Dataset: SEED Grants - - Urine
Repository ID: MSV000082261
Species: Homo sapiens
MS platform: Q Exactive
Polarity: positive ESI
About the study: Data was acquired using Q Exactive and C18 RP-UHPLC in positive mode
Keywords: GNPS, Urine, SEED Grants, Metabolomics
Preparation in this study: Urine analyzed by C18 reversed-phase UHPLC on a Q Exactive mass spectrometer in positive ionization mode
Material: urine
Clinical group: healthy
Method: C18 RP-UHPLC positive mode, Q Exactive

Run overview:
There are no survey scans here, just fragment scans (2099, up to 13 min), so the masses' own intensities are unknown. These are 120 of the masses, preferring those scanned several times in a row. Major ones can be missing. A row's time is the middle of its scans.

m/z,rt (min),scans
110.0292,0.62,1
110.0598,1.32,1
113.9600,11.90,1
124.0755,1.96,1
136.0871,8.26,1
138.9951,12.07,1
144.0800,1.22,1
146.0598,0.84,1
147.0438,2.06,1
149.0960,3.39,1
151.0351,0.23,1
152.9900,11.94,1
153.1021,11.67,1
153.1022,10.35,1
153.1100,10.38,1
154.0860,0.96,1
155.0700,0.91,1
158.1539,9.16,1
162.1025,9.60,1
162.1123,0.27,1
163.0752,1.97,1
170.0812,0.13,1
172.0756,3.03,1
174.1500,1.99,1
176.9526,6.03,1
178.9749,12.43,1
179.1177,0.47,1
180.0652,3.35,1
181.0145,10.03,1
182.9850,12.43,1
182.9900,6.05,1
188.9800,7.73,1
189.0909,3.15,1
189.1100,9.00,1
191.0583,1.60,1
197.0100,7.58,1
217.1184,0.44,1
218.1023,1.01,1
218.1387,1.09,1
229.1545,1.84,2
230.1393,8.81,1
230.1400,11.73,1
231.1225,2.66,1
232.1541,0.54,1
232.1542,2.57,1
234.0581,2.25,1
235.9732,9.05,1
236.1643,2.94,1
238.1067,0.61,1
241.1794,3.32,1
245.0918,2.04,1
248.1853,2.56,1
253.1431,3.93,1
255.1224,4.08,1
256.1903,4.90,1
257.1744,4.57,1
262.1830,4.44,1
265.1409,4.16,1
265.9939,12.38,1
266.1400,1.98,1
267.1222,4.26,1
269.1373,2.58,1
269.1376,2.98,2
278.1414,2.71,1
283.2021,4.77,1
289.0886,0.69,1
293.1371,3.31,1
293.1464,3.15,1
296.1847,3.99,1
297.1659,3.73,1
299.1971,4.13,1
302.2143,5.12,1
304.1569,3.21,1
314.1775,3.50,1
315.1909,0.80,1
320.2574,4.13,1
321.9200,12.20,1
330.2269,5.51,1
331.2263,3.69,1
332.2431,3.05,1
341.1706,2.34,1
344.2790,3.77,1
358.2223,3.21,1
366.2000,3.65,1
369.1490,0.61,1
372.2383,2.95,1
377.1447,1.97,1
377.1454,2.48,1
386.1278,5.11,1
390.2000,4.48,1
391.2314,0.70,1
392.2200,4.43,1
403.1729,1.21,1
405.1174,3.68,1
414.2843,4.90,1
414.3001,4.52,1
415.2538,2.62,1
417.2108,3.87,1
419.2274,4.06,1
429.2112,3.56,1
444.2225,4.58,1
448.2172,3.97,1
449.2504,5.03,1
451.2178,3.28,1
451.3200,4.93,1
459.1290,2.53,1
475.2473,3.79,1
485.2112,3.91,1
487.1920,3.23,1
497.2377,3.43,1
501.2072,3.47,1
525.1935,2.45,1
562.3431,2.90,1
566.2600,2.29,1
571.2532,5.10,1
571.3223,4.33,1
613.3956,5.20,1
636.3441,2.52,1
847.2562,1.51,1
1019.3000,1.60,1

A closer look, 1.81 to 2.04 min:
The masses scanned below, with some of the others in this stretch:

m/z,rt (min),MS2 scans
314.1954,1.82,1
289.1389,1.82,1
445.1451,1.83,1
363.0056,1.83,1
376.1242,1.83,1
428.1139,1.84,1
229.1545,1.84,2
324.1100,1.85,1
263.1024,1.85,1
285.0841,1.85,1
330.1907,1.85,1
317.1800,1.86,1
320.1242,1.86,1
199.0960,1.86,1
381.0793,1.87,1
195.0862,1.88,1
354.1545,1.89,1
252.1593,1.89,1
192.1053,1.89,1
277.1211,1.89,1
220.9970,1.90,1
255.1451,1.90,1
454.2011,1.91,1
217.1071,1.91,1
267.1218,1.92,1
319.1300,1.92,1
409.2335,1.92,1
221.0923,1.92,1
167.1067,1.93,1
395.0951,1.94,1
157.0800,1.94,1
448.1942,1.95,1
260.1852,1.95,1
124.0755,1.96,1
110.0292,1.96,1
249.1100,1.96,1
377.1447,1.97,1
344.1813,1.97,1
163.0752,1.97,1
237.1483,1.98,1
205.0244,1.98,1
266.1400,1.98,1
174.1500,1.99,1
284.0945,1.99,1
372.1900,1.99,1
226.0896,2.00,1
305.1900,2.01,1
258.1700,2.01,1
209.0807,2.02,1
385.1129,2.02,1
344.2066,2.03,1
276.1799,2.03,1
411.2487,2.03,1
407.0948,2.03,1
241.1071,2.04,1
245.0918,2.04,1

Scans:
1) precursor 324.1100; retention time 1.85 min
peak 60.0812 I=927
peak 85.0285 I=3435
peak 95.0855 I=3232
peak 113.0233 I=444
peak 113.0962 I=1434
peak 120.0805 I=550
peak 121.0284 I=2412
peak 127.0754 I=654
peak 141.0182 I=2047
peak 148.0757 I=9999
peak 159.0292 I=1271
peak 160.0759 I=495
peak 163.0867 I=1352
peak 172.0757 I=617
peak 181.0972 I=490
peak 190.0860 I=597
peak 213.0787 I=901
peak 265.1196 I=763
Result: Small ions: 127.0754 C7H11O2+, 120.0805 C8H10N+, 113.0962 C7H13O+, 95.0855 C7H11+, 85.0285 C4H5O2+, 60.0812 C3H10N+. Possible markers: 85.0285 (the acylcarnitine marker). Ranked ion formulas (unconfirmed): C12H22NO7S+ 0.21; C15H19ClN3O3+ 0.09. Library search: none.

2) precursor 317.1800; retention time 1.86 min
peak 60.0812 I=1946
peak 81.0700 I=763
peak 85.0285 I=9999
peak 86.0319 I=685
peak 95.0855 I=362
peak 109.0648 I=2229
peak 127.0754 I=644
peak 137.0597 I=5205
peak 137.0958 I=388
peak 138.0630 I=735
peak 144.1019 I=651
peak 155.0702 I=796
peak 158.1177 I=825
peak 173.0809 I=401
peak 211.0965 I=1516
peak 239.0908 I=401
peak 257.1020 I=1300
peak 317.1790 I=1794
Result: Small ions: 158.1177 C8H16NO2+, 155.0702 C8H11O3+, 144.1019 C7H14NO2+, 127.0754 C7H11O2+, 109.0648 C7H9O+, 85.0285 C4H5O2+, 81.0700 C6H9+, 60.0812 C3H10N+. Possible markers: 85.0285 (the acylcarnitine marker). No confident formula. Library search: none.

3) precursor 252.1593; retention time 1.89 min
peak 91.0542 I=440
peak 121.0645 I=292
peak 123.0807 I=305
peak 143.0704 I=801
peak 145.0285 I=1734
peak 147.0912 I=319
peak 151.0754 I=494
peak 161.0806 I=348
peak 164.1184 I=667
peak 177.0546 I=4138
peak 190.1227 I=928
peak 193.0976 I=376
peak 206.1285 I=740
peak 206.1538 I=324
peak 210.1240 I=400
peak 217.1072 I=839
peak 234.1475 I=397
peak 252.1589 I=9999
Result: Ranked ion formulas (unconfirmed): C14H22NO3+ 0.71. If right, neutral C14H21NO3, [M+H]+. Under C14H22NO3+: assigned ions: 206.1538 C13H20NO+, 190.1227 C12H16NO+, 151.0754 C9H11O2+, 143.0704 C7H11O3+, 123.0807 C8H11O+, 121.0645 C8H9O+, 91.0542 C7H7+. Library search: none.

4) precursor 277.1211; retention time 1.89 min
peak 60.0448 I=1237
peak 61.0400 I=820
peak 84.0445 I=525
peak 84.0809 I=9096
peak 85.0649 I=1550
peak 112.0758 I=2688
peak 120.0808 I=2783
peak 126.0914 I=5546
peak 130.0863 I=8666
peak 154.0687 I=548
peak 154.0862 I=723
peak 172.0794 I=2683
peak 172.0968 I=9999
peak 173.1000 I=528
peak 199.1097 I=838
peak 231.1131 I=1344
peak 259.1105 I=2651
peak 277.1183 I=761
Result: Mass differences fit H2O to 259.1105. Ranked ion formulas (unconfirmed): C11H21N2O4S+ 0.90. If right, neutral C11H20N2O4S, [M+H]+. Under C11H21N2O4S+: fragment formulas: 259.1105 C11H19N2O3S+, 172.0968 C8H14NO3+, 172.0794 C8H14NOS+, 154.0862 C8H12NO2+, 154.0687 C8H12NS+, 130.0863 C6H12NO2+, 126.0914 C7H12NO+, 120.0808 C8H10N+, 112.0758 C6H10NO+, 85.0649 C5H9O+, 84.0809 C5H10N+, 84.0445 C4H6NO+, 60.0448 C2H6NO+. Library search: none.

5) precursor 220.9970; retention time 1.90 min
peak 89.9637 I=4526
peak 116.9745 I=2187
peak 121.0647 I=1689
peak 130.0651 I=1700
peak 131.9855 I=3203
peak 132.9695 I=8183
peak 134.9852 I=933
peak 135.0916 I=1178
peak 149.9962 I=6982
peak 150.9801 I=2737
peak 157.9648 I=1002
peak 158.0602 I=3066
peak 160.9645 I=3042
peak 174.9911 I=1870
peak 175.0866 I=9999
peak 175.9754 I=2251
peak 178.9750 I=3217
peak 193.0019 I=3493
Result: Reads as inorganic or metal-containing ion.

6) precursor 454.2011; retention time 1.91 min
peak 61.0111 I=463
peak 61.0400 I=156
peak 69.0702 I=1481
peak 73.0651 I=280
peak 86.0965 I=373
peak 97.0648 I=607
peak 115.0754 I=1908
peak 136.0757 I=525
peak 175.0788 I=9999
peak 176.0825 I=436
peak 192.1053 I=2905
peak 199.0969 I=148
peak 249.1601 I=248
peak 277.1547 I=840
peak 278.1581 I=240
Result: Small ions: 136.0757 C8H10NO+, 115.0754 C6H11O2+, 97.0648 C6H9O+, 69.0702 C5H9+. Ranked ion formulas (unconfirmed): C21H32N3O6S+ 0.14. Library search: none.

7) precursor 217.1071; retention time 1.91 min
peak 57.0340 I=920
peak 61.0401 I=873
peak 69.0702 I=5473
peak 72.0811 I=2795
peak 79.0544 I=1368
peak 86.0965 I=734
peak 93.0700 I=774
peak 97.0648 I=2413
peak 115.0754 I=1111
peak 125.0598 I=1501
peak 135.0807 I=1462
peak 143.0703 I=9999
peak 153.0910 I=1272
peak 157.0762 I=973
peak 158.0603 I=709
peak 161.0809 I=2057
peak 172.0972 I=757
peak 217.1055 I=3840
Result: Tentative composition C10H17O5+.
Annotated peaks: 217.1055 = C10H17O5+ (precursor); 161.0809 = C7H13O4+ loss of C3H4O; 153.0910 = C9H13O2+ loss of CH2O2 + H2O; 143.0703 = C7H11O3+ loss of C3H6O2; 135.0807 = C9H11O+; 125.0598 = C7H9O2+ loss of C3H8O3; 115.0754 = C6H11O2+ loss of C4H6O3; 97.0648 = C6H9O+ loss of C4H8O4; 93.0700 = C7H9+ loss of C3H8O5; 79.0544 = C6H7+ loss of C4H10O5; 69.0702 = C5H9+ loss of C5H8O5; 57.0340 = C3H5O+ loss of C7H12O4

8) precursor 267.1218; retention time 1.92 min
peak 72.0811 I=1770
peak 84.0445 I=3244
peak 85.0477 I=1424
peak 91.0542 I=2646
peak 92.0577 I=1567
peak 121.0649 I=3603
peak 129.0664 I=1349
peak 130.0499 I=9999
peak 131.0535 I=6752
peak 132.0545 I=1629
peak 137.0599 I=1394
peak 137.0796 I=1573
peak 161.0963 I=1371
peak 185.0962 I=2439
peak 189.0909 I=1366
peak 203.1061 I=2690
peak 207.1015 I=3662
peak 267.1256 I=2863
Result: Tentative composition C14H19O5+.

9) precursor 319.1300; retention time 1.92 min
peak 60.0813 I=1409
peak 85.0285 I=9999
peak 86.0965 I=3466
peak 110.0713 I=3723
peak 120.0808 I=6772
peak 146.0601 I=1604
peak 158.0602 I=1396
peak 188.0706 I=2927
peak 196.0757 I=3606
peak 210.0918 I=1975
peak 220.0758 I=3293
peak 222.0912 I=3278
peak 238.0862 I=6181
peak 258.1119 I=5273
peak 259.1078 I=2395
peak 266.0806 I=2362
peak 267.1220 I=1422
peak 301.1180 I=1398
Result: Likely calcium adduct ion: CaC13H24N2O3Na+.

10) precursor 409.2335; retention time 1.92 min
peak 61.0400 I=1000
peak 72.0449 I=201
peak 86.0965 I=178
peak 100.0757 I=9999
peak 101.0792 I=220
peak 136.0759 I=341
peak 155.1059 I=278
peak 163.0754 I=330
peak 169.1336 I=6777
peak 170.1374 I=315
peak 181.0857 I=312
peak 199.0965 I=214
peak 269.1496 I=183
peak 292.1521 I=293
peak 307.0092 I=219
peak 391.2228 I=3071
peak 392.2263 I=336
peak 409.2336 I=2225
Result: Mass differences fit H2O to 391.2228. Ranked ion formulas (unconfirmed): C21H33N2O6+ 0.75. If right, neutral C21H32N2O6, [M+H]+. Under C21H33N2O6+: assigned ions: 391.2228 C21H31N2O5+, 169.1336 C9H17N2O+, 100.0757 C5H10NO+. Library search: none.

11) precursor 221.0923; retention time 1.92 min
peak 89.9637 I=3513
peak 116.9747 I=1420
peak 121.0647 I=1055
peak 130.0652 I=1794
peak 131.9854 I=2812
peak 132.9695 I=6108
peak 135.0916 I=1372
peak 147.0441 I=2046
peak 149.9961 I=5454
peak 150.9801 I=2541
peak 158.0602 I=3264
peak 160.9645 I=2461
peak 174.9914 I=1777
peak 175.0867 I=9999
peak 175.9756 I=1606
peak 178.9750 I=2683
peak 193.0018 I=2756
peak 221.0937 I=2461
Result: C11H13N2O3+; most likely C11H12N2O3 as [M+H]+. No structure assigned. Some main peaks are unassigned, so the spectrum may be mixed.

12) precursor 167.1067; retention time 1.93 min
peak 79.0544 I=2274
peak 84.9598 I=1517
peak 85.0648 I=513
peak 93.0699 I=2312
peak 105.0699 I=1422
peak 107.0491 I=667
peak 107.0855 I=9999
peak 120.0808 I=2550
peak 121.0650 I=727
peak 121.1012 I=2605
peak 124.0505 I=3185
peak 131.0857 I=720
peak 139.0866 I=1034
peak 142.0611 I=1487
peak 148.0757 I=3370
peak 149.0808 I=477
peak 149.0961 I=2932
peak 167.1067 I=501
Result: Mass differences fit H2O to 149.0961, CH2O2 to 121.1012, C2H4O2 to 107.0855. Small ions: 149.0961 C10H13O+, 139.0866 C7H11N2O+, 124.0505 C5H6N3O+, 121.1012 C9H13+, 121.0650 C8H9O+, 120.0808 C8H10N+, 107.0855 C8H11+, 107.0491 C7H7O+, 105.0699 C8H9+, 93.0699 C7H9+, 85.0648 C5H9O+, 79.0544 C6H7+. Possible markers: 120.0808 (phenylalanine immonium). No confident formula. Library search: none.

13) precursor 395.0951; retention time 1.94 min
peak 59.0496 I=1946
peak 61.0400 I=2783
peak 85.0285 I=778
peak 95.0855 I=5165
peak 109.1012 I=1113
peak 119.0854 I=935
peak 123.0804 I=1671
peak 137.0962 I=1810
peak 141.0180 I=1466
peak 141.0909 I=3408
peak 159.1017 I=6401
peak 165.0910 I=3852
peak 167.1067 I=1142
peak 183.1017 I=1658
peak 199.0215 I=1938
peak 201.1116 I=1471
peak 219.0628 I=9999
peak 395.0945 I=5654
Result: C16H20NaO10+; most likely C16H20O10 as [M+Na]+. No structure assigned. This scan alone may not settle the call.
Annotated peaks: 395.0945 = C16H20NaO10+ (precursor); 219.0628 = C10H12NaO4+ loss of C6H8O6; 201.1116 = C10H17O4+ loss of C6H3NaO6; 199.0215 = C6H8NaO6+ loss of C10H12O4; 183.1017 = C10H15O3+; 167.1067 = C10H15O2+; 165.0910 = C10H13O2+; 159.1017 = C8H15O3+; 141.0909 = C8H13O2+; 141.0180 = C6H5O4+; 137.0962 = C9H13O+; 123.0804 = C8H11O+; 119.0854 = C9H11+; 109.1012 = C8H13+; 95.0855 = C7H11+; 85.0285 = C4H5O2+; 59.0496 = C3H7O+

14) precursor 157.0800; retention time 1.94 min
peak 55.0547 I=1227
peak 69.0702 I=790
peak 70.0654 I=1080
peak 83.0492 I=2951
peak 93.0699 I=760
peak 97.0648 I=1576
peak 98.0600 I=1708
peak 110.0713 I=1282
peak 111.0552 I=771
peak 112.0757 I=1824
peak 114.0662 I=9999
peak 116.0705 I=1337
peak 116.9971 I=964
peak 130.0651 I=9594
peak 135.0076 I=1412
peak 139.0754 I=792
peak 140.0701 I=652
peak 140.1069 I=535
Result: Small ions: 93.0699 C7H9+, 70.0654 C4H8N+, 69.0702 C5H9+, 55.0547 C4H7+. No confident formula. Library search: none.

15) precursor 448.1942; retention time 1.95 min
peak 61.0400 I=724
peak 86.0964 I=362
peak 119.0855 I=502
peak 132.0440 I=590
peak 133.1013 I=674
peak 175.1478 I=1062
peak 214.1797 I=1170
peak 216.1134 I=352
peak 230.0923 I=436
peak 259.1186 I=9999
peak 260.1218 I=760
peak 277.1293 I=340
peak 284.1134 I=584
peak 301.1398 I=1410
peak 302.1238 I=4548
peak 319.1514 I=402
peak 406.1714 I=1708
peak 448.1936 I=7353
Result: Tentatively NC1=NC2NCC(CNc3ccc(C(=O)NC(CCC(=O)O)C(=O)O)cc3)NC2C(=O)N1 (C19H25N7O6, [M+H]+).
Annotated peaks: 448.1936 = C19H26N7O6+ (precursor); 406.1714 = C18H24N5O6+ loss of CH2N2; 319.1514 = C14H19N6O3+ loss of C5H7NO3; 302.1238 = C14H16N5O3+ loss of C5H10N2O3; 230.0923 = C12H12N3O2+; 175.1478 = C13H19+; 133.1013 = C10H13+; 132.0440 = C8H6NO+; 119.0855 = C9H11+
Possible structures for C19H25N7O6 [M+H]+ (probability): NC1=NC2NCC(CNc3ccc(C(=O)NC(CCC(=O)O)C(=O)O)cc3)NC2C(=O)N1 (57%); none of these (43%)

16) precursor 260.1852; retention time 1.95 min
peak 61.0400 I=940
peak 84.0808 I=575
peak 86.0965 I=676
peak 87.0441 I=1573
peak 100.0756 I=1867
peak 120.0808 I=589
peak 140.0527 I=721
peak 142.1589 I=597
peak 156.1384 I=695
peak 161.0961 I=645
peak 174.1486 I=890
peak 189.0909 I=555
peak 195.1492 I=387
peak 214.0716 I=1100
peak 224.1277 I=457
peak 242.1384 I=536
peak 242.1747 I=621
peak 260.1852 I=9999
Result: Tentative composition C13H26NO4+.
Annotated peaks: 260.1852 = C13H26NO4+ (precursor); 242.1747 = C13H24NO3+ loss of H2O; 174.1486 = C9H20NO2+ loss of C4H6O2; 161.0961 = C11H13O+; 156.1384 = C9H18NO+ loss of C4H8O3; 142.1589 = C9H20N+ loss of C4H6O4; 120.0808 = C8H10N+; 100.0756 = C5H10NO+ loss of C8H16O3; 87.0441 = C4H7O2+ loss of C9H19NO2; 86.0965 = C5H12N+ loss of C8H14O4; 84.0808 = C5H10N+ loss of C8H16O4

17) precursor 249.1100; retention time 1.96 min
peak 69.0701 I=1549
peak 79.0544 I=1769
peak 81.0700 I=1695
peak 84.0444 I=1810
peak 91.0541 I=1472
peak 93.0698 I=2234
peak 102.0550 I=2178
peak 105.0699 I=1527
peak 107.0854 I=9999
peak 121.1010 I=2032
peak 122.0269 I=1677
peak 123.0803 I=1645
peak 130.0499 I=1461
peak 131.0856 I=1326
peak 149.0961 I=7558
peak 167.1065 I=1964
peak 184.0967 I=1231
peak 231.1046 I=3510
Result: Small ions: 149.0961 C10H13O+, 130.0499 C5H8NO3+, 123.0803 C8H11O+, 121.1010 C9H13+, 107.0854 C8H11+, 105.0699 C8H9+, 102.0550 C4H8NO2+, 93.0698 C7H9+, 91.0541 C7H7+, 84.0444 C4H6NO+, 81.0700 C6H9+, 79.0544 C6H7+, 69.0701 C5H9+. Possible markers: 84.0444 (glutamate or glutamine fragment). No confident formula. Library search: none.

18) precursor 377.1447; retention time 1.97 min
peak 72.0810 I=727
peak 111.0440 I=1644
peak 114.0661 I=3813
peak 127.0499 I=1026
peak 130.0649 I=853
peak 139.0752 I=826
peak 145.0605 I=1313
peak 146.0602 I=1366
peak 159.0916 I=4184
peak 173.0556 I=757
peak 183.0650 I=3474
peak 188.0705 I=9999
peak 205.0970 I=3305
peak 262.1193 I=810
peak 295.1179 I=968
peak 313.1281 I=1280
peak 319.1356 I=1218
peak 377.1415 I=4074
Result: [M+H]+ of C17H20N4O6; probably NC(CC(=O)O)C(=O)NCC(=O)NC(Cc1c[nH]c2ccccc12)C(=O)O or a near isomer.
Annotated peaks: 377.1415 = C17H21N4O6+ (precursor); 313.1281 = C16H17N4O3+ loss of CH2O2 + H2O; 262.1193 = C13H16N3O3+ loss of C4H5NO3; 205.0970 = C11H13N2O2+ loss of C6H8N2O4; 188.0705 = C11H10NO2+ loss of C6H11N3O4; 183.0650 = C9H11O4+ loss of C8H10N4O2; 173.0556 = C6H9N2O4+; 159.0916 = C10H11N2+; 146.0602 = C9H8NO+; 145.0605 = C5H9N2O3+; 139.0752 = C8H11O2+; 130.0649 = C9H8N+; 127.0499 = C5H7N2O2+; 114.0661 = C4H8N3O+; 111.0440 = C6H7O2+; 72.0810 = C4H10N+

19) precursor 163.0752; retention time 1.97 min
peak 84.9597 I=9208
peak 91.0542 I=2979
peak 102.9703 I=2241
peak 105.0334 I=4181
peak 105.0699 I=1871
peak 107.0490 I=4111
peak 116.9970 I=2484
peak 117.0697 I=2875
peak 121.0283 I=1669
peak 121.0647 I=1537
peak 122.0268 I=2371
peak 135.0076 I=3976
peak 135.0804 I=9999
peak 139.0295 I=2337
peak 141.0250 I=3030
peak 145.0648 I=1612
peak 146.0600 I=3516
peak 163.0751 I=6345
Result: Composition C10H11O2+; not identified further.

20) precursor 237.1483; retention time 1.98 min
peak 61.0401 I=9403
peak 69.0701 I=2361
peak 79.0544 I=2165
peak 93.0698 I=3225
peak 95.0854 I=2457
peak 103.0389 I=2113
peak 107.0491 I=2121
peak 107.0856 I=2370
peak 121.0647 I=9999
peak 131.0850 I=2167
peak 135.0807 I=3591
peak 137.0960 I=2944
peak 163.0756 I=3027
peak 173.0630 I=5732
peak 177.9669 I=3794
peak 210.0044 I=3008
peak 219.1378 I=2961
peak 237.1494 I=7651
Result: Mass differences fit H2O to 219.1378. Small ions: 137.0960 C9H13O+, 135.0807 C9H11O+, 131.0850 C10H11+, 121.0647 C8H9O+, 107.0856 C8H11+, 107.0491 C7H7O+, 103.0389 C4H7O3+, 95.0854 C7H11+, 93.0698 C7H9+, 79.0544 C6H7+, 69.0701 C5H9+. No confident formula. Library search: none.

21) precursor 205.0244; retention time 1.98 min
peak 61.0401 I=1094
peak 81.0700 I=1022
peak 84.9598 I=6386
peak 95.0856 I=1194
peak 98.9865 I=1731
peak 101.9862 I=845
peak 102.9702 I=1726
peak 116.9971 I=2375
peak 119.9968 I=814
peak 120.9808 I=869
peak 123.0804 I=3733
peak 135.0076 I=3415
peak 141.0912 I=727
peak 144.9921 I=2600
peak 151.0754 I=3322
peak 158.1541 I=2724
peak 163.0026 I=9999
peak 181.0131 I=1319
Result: Likely calcium adduct ion: CaC3H9N4O4+.

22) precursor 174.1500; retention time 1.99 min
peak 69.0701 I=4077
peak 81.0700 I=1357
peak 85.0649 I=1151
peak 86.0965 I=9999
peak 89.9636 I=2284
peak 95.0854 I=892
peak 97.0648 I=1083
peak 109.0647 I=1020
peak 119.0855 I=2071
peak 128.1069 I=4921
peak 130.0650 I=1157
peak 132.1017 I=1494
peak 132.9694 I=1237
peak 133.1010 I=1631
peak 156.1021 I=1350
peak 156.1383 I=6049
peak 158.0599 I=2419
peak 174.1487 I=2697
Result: Small ions: 156.1383 C9H18NO+, 128.1069 C7H14NO+, 86.0965 C5H12N+, 85.0649 C5H9O+, 69.0701 C5H9+. Possible markers: 86.0965 (leucine or isoleucine immonium). No confident formula. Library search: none.

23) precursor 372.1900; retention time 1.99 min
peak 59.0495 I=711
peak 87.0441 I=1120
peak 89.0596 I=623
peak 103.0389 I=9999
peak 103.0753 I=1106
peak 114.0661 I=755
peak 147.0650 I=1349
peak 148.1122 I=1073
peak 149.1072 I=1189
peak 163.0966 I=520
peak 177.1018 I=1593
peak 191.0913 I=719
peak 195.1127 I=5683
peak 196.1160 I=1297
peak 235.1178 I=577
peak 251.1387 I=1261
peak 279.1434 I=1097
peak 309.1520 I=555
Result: Small ions: 163.0966 C7H15O4+, 149.1072 C9H13N2+, 148.1122 C10H14N+, 114.0661 C4H8N3O+, 103.0753 C5H11O2+, 103.0389 C4H7O3+, 89.0596 C4H9O2+, 87.0441 C4H7O2+, 59.0495 C3H7O+. Ranked ion formulas (unconfirmed): C20H26N3O4+ 0.20. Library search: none.

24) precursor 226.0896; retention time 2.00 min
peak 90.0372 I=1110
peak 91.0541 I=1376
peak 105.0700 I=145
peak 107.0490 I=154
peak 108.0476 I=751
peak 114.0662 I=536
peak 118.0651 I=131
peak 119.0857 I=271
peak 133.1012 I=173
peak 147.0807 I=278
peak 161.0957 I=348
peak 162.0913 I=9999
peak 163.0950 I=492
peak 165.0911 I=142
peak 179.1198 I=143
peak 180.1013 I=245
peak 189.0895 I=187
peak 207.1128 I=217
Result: Tentative composition C11H16NO2S+.
Annotated peaks: 162.0913 = C10H12NO+ loss of CH4OS; 108.0476 = C3H10NOS+ loss of C8H6O; 91.0541 = C7H7+ loss of C4H9NO2S; 90.0372 = C3H8NS+ loss of C8H8O2

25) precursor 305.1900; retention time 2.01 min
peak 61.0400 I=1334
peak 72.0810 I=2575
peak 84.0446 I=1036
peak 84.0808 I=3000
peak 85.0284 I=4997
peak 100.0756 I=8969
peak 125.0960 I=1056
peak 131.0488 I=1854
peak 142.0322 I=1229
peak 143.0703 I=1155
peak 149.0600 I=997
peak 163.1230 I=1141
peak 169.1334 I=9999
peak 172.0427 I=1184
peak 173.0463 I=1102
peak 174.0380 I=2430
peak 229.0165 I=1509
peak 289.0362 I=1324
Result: Small ions: 169.1334 C9H17N2O+, 143.0703 C7H11O3+, 125.0960 C8H13O+, 100.0756 C5H10NO+, 85.0284 C4H5O2+, 84.0808 C5H10N+, 84.0446 C4H6NO+, 72.0810 C4H10N+. Possible markers: 84.0808 (lysine or pipecolate immonium). No confident formula. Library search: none.

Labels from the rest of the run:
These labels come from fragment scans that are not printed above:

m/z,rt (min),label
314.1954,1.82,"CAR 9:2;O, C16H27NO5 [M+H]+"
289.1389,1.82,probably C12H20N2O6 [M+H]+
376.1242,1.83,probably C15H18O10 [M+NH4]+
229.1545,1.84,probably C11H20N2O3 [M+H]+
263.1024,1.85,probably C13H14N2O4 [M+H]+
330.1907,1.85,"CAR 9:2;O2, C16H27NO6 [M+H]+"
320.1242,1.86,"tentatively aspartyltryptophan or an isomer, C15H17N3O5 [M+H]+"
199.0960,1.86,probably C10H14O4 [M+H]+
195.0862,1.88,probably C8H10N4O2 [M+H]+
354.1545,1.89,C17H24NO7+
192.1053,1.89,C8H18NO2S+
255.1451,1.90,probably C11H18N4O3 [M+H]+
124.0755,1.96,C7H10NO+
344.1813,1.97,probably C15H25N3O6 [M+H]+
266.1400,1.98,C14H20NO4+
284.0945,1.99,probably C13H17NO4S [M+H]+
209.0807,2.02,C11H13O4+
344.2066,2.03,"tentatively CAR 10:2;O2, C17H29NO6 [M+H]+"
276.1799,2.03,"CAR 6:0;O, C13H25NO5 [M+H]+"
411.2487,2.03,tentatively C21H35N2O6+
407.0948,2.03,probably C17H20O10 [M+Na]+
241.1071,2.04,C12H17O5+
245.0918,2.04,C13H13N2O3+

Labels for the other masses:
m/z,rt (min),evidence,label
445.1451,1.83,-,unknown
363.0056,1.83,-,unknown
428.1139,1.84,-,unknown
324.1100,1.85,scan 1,unknown
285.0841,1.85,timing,probably [M+Na]+ of the molecule that gives 263.1024 (C13H14N2O4)
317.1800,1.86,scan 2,unknown
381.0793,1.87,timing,probably [M+Na]+ of the molecule that gives 376.1242 (C15H18O10)
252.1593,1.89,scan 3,unknown
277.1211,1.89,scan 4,unknown
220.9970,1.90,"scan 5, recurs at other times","probably an inorganic or metal-containing ion (perhaps background, or a peak's tail)"
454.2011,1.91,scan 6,unknown
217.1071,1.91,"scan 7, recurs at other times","tentatively C10H17O5+ (perhaps background, or a peak's tail)"
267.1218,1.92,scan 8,tentatively C14H19O5+
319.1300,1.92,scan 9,probably a calcium adduct ion
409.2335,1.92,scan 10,unknown
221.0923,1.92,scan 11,probably C11H12N2O3 [M+H]+ (the spectrum may be mixed)
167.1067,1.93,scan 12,unknown
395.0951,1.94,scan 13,probably C16H20O10 [M+Na]+
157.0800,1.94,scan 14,unknown
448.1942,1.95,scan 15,"tentatively NC1=NC2NCC(CNc3ccc(C(=O)NC(CCC(=O)O)C(=O)O)cc3)NC2C(=O)N1, C19H25N7O6 [M+H]+"
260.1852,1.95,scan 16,tentatively C13H26NO4+
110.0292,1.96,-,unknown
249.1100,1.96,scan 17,unknown
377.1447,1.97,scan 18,"likely NC(CC(=O)O)C(=O)NCC(=O)NC(Cc1c[nH]c2ccccc12)C(=O)O or an isomer, C17H20N4O6 [M+H]+"
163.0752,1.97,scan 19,probably C10H11O2+
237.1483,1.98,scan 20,unknown
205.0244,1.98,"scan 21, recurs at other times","probably a calcium adduct ion (perhaps background, or a peak's tail)"
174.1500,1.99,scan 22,unknown
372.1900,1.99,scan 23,unknown
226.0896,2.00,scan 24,tentatively C11H16NO2S+
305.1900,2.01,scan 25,unknown
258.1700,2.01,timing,probably [M+H-H2O]+ of the molecule that gives 276.1799 (CAR 6:0;O)
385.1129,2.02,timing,probably [M+H]+ of the molecule that gives 407.0948 (C17H20O10)

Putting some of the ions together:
- At 1.83 min, 2 masses probably come from one molecule, C15H18O10: 376.1242 [M+NH4]+ and 381.0793 [M+Na]+.
- At 1.85 min, 2 masses probably come from one molecule, C13H14N2O4: 263.1024 [M+H]+ and 285.0841 [M+Na]+.
- At 2.03 min, 2 masses probably come from one molecule, CAR 6:0;O (C13H25NO5): 276.1799 [M+H]+ and 258.1700 [M+H-H2O]+.
- At 2.03 min, 2 masses probably come from one molecule, C17H20O10: 407.0948 [M+Na]+ and 385.1129 [M+H]+.